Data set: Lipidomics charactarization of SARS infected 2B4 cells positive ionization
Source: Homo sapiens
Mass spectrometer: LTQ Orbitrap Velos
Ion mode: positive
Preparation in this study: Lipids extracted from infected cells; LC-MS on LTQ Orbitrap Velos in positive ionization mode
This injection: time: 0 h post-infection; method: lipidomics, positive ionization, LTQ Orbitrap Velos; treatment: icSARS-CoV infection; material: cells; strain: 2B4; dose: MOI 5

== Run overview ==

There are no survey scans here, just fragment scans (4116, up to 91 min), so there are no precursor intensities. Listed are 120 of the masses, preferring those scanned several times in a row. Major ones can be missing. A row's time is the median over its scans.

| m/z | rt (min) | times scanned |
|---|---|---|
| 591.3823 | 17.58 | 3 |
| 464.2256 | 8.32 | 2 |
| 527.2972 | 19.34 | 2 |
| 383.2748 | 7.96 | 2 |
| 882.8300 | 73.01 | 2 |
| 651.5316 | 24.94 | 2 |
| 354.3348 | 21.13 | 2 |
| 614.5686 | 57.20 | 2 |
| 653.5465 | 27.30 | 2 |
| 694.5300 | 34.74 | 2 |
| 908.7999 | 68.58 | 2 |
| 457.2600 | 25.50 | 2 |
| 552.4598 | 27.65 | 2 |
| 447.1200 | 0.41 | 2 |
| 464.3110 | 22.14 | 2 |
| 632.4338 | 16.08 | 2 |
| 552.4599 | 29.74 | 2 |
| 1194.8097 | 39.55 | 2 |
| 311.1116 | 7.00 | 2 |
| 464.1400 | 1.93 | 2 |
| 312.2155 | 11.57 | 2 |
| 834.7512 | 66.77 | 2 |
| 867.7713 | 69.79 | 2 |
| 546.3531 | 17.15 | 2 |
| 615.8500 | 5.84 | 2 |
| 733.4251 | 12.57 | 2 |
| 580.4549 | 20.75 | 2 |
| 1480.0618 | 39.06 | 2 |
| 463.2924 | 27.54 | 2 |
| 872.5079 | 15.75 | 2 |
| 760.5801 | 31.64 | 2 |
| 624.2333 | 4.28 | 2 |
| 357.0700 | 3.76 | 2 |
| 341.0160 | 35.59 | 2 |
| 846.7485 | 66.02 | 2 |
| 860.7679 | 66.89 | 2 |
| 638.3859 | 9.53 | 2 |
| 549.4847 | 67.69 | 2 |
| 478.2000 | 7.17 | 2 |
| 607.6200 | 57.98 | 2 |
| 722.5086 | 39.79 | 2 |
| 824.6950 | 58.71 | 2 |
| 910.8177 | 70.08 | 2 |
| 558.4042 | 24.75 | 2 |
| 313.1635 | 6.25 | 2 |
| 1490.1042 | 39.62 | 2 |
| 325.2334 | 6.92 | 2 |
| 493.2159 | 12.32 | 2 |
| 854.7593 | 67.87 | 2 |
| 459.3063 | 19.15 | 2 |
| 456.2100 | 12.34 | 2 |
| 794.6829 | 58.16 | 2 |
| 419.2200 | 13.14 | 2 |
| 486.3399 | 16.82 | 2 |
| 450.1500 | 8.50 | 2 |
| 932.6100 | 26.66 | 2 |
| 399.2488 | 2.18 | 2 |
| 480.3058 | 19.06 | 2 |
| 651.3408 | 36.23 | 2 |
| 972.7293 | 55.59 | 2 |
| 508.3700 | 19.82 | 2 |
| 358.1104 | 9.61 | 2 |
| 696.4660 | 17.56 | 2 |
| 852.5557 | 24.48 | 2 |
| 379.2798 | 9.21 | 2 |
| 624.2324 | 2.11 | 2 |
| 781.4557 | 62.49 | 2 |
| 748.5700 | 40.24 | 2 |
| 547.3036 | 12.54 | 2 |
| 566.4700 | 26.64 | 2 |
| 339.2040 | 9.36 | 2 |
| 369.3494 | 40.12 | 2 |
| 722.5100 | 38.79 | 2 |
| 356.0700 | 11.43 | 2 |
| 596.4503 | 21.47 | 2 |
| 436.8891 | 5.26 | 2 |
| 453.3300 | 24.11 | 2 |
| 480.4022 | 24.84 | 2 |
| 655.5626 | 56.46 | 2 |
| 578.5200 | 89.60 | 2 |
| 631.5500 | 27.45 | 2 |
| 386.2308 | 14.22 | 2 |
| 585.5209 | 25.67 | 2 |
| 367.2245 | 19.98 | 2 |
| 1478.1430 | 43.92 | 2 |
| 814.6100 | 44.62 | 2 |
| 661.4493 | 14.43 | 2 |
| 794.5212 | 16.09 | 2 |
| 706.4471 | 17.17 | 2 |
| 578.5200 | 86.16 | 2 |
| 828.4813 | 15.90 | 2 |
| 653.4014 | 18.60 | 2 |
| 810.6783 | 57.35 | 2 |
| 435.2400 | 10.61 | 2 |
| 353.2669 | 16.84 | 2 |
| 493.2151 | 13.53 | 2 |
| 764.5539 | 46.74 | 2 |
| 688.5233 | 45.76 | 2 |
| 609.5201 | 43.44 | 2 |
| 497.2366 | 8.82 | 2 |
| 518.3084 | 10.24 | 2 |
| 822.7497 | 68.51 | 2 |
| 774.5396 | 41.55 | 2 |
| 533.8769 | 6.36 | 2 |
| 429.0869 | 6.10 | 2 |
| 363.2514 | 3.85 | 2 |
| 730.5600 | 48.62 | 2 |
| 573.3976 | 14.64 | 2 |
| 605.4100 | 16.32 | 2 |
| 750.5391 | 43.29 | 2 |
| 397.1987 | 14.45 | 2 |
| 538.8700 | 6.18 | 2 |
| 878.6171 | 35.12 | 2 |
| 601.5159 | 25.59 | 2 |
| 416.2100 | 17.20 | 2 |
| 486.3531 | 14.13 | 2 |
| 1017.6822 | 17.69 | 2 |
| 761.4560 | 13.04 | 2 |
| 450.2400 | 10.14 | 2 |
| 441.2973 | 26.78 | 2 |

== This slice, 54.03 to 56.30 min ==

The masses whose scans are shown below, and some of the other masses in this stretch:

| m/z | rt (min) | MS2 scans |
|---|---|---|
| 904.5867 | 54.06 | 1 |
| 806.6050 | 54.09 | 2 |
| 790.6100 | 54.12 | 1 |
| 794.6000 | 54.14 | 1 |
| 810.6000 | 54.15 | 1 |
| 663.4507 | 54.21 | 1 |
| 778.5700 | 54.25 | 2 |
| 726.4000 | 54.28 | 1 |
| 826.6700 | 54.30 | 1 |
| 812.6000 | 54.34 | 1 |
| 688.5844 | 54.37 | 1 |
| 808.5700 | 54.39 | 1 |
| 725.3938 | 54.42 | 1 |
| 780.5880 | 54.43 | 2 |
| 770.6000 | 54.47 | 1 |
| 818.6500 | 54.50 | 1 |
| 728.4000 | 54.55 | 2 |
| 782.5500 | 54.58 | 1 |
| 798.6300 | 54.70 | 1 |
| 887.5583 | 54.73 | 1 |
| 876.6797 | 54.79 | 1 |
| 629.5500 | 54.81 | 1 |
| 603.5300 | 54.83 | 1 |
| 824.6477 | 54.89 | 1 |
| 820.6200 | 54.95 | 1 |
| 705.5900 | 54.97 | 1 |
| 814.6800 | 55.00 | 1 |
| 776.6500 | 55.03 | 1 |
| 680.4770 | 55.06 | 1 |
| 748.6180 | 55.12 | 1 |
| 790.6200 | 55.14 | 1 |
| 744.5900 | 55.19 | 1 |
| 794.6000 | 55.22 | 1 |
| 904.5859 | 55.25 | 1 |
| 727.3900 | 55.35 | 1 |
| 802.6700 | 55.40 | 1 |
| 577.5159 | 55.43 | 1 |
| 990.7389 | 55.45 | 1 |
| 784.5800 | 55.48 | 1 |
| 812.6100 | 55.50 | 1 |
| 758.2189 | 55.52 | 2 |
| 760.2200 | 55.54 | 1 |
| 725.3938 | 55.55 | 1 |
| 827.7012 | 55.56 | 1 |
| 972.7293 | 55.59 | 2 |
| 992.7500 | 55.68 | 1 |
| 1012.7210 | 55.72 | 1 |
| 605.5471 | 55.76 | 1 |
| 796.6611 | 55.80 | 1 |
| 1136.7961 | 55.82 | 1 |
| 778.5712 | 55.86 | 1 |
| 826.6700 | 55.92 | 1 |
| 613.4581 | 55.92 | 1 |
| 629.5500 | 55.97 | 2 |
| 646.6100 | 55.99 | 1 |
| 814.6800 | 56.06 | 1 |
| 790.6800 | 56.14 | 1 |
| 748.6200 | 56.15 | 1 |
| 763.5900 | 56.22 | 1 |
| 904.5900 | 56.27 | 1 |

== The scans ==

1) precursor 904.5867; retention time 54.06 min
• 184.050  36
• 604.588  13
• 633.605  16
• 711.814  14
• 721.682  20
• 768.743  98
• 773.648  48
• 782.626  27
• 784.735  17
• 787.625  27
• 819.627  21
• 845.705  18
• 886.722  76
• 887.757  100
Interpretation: Ion formula probably C47H87NO13P+. Much of the strong signal is not assigned to this ion.

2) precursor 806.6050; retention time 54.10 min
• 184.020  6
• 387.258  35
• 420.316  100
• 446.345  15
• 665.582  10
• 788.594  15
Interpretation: Ion formula C47H85NO7P+; adduct and structure open. A better scan would help confirm this.

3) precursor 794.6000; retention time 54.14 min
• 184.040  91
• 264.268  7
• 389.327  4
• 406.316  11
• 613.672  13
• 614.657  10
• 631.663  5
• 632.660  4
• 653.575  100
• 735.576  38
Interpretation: Ion formula probably C46H85NO7P+. A better scan would help confirm this.

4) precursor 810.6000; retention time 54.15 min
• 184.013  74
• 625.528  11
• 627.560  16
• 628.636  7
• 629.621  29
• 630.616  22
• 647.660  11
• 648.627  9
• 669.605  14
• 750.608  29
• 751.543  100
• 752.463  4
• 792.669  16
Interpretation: Ion formula probably C46H85NO8P+. A better scan would help confirm this. (p = 0.75).
Assigned peaks:
- 648.627 = C42H82NO3+
- 630.616 = C42H80NO2+
- 629.621 = C43H81O2+
- 628.636 = C43H82NO+
- 625.528 = C38H74O4P+

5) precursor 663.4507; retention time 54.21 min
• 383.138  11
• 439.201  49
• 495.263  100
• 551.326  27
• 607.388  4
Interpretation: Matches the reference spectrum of Tris(2,4-di-tert-butylphenyl)phosphate. Formula C42H63O4P, ion [M+H]+, structure CC(C)(C)c1ccc(OP(=O)(Oc2ccc(C(C)(C)C)cc2C(C)(C)C)Oc2ccc(C(C)(C)C)cc2C(C)(C)C)c(C(C)(C)C)c1.
Assigned peaks:
- 607.388 = C38H56O4P+ (loss of C4H8)
- 551.326 = C34H48O4P+
- 495.263 = C30H40O4P+
- 439.201 = C26H32O4P+
- 383.138 = C22H24O4P+

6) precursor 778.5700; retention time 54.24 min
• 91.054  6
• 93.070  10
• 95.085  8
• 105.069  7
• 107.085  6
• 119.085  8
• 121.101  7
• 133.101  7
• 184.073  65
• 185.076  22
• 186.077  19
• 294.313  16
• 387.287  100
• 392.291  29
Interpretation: Ion formula C45H81NO7P+; adduct and structure open. (p = 0.91).
Assigned peaks:
- 392.291 = C20H43NO4P+
- 387.287 = C25H39O3+
- 294.313 = C20H40N+
- 184.073 = C5H15NO4P+
- 133.101 = C10H13+
- 121.101 = C9H13+
- 119.085 = C9H11+
- 107.085 = C8H11+
- 105.069 = C8H9+
- 95.085 = C7H11+
- 93.070 = C7H9+
- 91.054 = C7H7+

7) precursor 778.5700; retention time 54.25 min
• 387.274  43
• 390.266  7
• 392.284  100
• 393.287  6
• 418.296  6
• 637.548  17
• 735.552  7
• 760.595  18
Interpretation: Likely the lipid PE O-40:6 (C45H80NO7P, [M+H]+). A better scan would help confirm this. (p = 0.73).
Assigned peaks:
- 387.274 = C24H37NO3+•

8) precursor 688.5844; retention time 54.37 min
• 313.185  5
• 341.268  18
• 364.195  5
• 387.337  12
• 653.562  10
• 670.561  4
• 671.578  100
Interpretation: Ion formula probably C43H78NO5+. Much of the strong signal is not assigned to this ion.

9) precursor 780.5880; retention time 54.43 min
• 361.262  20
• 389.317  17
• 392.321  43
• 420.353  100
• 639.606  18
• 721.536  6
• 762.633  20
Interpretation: Ion formula probably C45H83NO7P+. A better scan would help confirm this.

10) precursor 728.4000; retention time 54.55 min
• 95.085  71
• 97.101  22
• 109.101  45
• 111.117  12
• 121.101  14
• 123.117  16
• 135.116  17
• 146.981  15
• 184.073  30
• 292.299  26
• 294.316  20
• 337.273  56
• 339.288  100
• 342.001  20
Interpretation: By mass alone: 135.116 C10H15+, 123.117 C9H15+, 121.101 C9H13+, 111.117 C8H15+, 109.101 C8H13+, 97.101 C7H13+, 95.085 C7H11+.

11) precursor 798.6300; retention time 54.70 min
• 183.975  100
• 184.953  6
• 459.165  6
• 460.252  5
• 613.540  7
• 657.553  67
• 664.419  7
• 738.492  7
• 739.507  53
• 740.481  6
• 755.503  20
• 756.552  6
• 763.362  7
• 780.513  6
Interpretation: Tentatively the lipid PE O-39:0 (C44H90NO7P, [M+Na]+). Another ion of the same compound would help confirm this. (p = 0.57)

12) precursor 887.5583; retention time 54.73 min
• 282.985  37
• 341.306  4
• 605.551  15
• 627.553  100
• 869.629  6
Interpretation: Tentatively the lipid PI 38:4 (C47H83O13P, [M+H]+). A better scan would help confirm this. (p = 0.69).
Assigned peaks:
- 627.553 = C38H75O6+
- 282.985 = C7H8O10P+

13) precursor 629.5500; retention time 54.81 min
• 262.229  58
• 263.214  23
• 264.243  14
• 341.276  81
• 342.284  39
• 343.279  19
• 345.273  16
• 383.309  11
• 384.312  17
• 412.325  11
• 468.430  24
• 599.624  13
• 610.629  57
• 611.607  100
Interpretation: Ion formula probably C41H73O4+. A better scan would help confirm this. Much of the strong signal is not assigned to this ion.

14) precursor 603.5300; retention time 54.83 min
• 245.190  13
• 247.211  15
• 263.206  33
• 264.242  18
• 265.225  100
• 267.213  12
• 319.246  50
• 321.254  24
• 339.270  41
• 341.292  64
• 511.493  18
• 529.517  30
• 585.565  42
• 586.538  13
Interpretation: Ion formula probably C39H71O4+. A better scan would help confirm this. Much of the strong signal is not assigned to this ion.

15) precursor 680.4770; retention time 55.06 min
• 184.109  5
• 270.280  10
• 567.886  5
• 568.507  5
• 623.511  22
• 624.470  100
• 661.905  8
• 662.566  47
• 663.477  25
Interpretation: Ion formula probably C42H67NO4P+. Another ion of the same compound would help confirm this.

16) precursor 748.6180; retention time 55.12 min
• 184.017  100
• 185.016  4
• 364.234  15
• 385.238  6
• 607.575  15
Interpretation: Ion formula probably C42H87NO7P+. A better scan would help confirm this.

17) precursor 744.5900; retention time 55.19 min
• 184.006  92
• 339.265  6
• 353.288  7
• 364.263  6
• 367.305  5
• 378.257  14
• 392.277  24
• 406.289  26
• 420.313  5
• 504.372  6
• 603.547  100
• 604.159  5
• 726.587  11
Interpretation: Ion formula probably C42H83NO7P+. A better scan would help confirm this. (p = 0.66).
Assigned peaks:
- 603.547 = C36H76O4P+
- 392.277 = C23H38NO4+
- 364.263 = C25H34NO+
- 339.265 = C17H40O4P+

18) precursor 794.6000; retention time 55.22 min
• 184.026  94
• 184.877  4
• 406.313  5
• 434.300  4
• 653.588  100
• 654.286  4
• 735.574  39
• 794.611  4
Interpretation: Ion formula probably C46H85NO7P+. A better scan would help confirm this.

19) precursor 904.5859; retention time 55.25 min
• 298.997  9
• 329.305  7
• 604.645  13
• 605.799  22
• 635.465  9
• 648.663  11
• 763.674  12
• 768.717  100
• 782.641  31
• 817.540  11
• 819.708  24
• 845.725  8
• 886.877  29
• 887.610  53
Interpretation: Ion formula probably C47H87NO13P+. Much of the strong signal is not assigned to this ion.

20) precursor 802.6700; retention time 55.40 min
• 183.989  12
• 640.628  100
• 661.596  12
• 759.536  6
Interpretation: Ion formula probably C46H92NO9+. A better scan would help confirm this.

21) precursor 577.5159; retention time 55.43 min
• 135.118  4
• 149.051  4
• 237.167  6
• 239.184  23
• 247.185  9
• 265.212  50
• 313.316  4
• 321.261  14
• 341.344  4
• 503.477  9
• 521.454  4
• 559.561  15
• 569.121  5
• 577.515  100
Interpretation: Ion formula probably C37H69O4+. A better scan would help confirm this. Much of the strong signal is not assigned to this ion.

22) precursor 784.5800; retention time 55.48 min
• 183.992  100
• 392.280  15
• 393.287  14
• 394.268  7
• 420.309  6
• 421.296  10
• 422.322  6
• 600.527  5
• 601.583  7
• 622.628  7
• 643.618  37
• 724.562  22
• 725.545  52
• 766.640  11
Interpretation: Tentatively the lipid PC 36:3 (C44H82NO8P, [M+H]+). (p = 0.58).
Assigned peaks:
- 725.545 = C42H78O7P+ (loss of C2H5NO)
- 724.562 = C42H79NO6P+ (loss of C2H4O2)
- 421.296 = C28H39NO2+•
- 420.309 = C25H42NO4+
- 393.287 = C23H39NO4+•
- 183.992 = C7H5O4P+•

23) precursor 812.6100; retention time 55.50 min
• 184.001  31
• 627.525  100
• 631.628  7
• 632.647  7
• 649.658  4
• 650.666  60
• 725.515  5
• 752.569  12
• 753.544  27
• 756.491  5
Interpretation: Ion formula probably C44H88NNaO8P+. (p = 0.70) Likely class: Glycerophospholipids.

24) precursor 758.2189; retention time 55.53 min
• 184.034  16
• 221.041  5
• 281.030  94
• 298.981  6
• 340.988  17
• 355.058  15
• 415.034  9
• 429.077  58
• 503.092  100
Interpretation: Reads as siloxane background ion. A better scan would help confirm this. (p = 0.93)

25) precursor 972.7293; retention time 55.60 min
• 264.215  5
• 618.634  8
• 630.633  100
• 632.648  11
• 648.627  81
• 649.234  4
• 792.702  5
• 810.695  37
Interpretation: Ion formula probably C54H102NO13+. (p = 0.78).
Assigned peaks:
- 810.695 = C52H92NO5+
- 792.702 = C49H94NO6+
- 648.627 = C42H82NO3+
- 264.215 = C13H30NO4+

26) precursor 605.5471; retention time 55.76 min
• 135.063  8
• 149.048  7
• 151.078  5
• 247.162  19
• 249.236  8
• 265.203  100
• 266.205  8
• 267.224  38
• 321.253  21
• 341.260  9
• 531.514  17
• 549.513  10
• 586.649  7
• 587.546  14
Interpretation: Ion formula probably C39H73O4+. A better scan would help confirm this.

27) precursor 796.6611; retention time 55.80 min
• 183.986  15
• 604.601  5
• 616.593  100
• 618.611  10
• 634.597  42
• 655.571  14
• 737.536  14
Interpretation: Likely the lipid HexCer 41:2;O2 (C47H89NO8, [M+H]+). A better scan would help confirm this. (p = 0.86).
Assigned peaks:
- 616.593 = C45H76+•
- 604.601 = C40H78NO2+

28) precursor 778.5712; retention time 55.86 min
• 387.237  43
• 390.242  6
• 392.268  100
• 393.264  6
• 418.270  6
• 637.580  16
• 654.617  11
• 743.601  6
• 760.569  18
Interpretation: Ion formula probably C45H81NO7P+. A better scan would help confirm this. (p = 0.85).
Assigned peaks:
- 654.617 = C44H80NO2+
- 418.270 = C21H41NO5P+
- 390.242 = C26H32NO2+

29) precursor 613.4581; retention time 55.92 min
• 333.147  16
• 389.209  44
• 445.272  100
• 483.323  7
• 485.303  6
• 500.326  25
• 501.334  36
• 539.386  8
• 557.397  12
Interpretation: Neutral losses: C4H8 to 557.397. Tentative formulas, best first: C42H61O3+, score 0.76. The first would be C42H60O3 as [M+H]+. Assuming C42H61O3+: peaks explained: 557.397 C38H53O3+, 539.386 C38H51O2+, 501.334 C34H45O3+, 485.303 C33H41O3+, 483.323 C34H43O2+, 445.272 C30H37O3+, 389.209 C26H29O3+, 333.147 C22H21O3+.

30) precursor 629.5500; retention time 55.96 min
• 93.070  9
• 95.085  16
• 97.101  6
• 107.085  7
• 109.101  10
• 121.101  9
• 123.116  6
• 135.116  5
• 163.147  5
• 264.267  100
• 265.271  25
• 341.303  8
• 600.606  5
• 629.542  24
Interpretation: By mass alone: 163.147 C12H19+, 123.116 C9H15+, 121.101 C9H13+, 109.101 C8H13+, 107.085 C8H11+, 97.101 C7H13+, 95.085 C7H11+, 93.070 C7H9+.

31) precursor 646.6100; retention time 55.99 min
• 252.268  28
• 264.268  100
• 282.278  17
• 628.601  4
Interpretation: The fragments point to ceramide: Cer 18:1;O2/24:2, C42H79NO3, [M+H]+.
Assigned peaks:
- 628.601 = C42H78NO2+ (loss of H2O)
- 282.278 = C18H36NO+
- 264.268 = C18H34N+
- 252.268 = C17H34N+

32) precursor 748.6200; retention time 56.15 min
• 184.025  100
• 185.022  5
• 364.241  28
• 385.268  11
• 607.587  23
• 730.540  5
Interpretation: Ion formula probably C42H87NO7P+. A better scan would help confirm this.

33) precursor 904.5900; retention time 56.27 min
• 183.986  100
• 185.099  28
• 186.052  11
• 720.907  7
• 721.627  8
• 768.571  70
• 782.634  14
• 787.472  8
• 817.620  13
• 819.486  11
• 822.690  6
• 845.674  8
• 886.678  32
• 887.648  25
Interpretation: Ion formula probably C47H87NO13P+. A better scan would help confirm this.

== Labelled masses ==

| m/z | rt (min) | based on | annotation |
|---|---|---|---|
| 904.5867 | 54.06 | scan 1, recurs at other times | tentatively C47H87NO13P+ (the spectrum may be mixed) (perhaps background, or a peak's tail) |
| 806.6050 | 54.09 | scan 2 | probably C47H85NO7P+ |
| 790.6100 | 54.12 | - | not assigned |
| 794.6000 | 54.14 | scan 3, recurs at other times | tentatively C46H85NO7P+ (perhaps background, or a peak's tail) |
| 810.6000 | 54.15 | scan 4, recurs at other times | tentatively C46H85NO8P+ (perhaps background, or a peak's tail) |
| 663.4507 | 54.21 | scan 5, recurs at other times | putatively Tris(2,4-di-tert-butylphenyl)phosphate, C42H63O4P [M+H]+, usually a lab contaminant (perhaps background, or a peak's tail) |
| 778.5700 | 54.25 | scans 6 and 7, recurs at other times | likely PE O-40:6, C45H80NO7P [M+H]+ (perhaps background, or a peak's tail) |
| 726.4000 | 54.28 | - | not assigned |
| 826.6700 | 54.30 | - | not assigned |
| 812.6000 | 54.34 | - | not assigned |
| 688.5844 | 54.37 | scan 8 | tentatively C43H78NO5+ (the spectrum may be mixed) |
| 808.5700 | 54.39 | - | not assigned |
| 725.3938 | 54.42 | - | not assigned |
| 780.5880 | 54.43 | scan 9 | tentatively C45H83NO7P+ |
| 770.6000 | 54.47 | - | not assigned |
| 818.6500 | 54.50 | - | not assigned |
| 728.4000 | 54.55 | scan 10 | not assigned |
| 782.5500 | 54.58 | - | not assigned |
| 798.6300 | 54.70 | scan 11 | tentatively PE O-39:0, C44H90NO7P [M+Na]+ |
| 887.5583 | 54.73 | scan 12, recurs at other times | tentatively PI 38:4, C47H83O13P [M+H]+ (perhaps background, or a peak's tail) |
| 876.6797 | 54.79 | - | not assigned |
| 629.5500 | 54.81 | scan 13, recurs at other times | tentatively C41H73O4+ (the spectrum may be mixed) (perhaps background, or a peak's tail) |
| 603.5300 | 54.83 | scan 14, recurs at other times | tentatively C39H71O4+ (the spectrum may be mixed) (perhaps background, or a peak's tail) |
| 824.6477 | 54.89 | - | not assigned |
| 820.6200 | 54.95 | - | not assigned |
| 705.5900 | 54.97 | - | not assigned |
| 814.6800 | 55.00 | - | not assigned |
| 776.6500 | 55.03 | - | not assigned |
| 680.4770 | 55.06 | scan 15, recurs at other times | tentatively C42H67NO4P+ (perhaps background, or a peak's tail) |
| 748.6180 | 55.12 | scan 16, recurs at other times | tentatively C42H87NO7P+ (perhaps background, or a peak's tail) |
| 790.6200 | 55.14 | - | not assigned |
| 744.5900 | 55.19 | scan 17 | tentatively C42H83NO7P+ |
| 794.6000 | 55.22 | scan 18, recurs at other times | tentatively C46H85NO7P+ (perhaps background, or a peak's tail) |
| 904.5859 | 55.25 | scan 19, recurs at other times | tentatively C47H87NO13P+ (the spectrum may be mixed) (perhaps background, or a peak's tail) |
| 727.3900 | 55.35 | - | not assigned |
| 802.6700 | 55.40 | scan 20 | tentatively C46H92NO9+ |
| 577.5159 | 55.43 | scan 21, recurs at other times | tentatively C37H69O4+ (the spectrum may be mixed) (perhaps background, or a peak's tail) |
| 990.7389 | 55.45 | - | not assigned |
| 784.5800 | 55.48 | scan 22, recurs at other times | tentatively PC 36:3, C44H82NO8P [M+H]+ (perhaps background, or a peak's tail) |
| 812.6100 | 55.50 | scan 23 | tentatively C44H88NNaO8P+ |
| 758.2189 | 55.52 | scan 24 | probably a siloxane background ion |
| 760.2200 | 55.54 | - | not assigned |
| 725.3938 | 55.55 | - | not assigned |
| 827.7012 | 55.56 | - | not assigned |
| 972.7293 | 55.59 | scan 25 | tentatively C54H102NO13+ |
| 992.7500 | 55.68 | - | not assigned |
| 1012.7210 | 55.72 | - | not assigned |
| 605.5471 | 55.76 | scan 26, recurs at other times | tentatively C39H73O4+ (perhaps background, or a peak's tail) |
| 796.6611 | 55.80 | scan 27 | likely HexCer 41:2;O2, C47H89NO8 [M+H]+ |
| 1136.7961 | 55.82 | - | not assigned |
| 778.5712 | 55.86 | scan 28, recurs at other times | tentatively C45H81NO7P+ (perhaps background, or a peak's tail) |
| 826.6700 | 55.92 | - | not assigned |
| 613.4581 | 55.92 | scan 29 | not assigned |
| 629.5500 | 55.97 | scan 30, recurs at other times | not assigned (perhaps background, or a peak's tail) |
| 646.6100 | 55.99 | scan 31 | Cer 18:1;O2/24:2, C42H79NO3 [M+H]+ |
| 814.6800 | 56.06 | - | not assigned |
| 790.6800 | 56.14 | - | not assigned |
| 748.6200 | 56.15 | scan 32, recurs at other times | tentatively C42H87NO7P+ (perhaps background, or a peak's tail) |
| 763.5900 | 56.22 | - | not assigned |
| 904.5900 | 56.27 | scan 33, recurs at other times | tentatively C47H87NO13P+ (perhaps background, or a peak's tail) |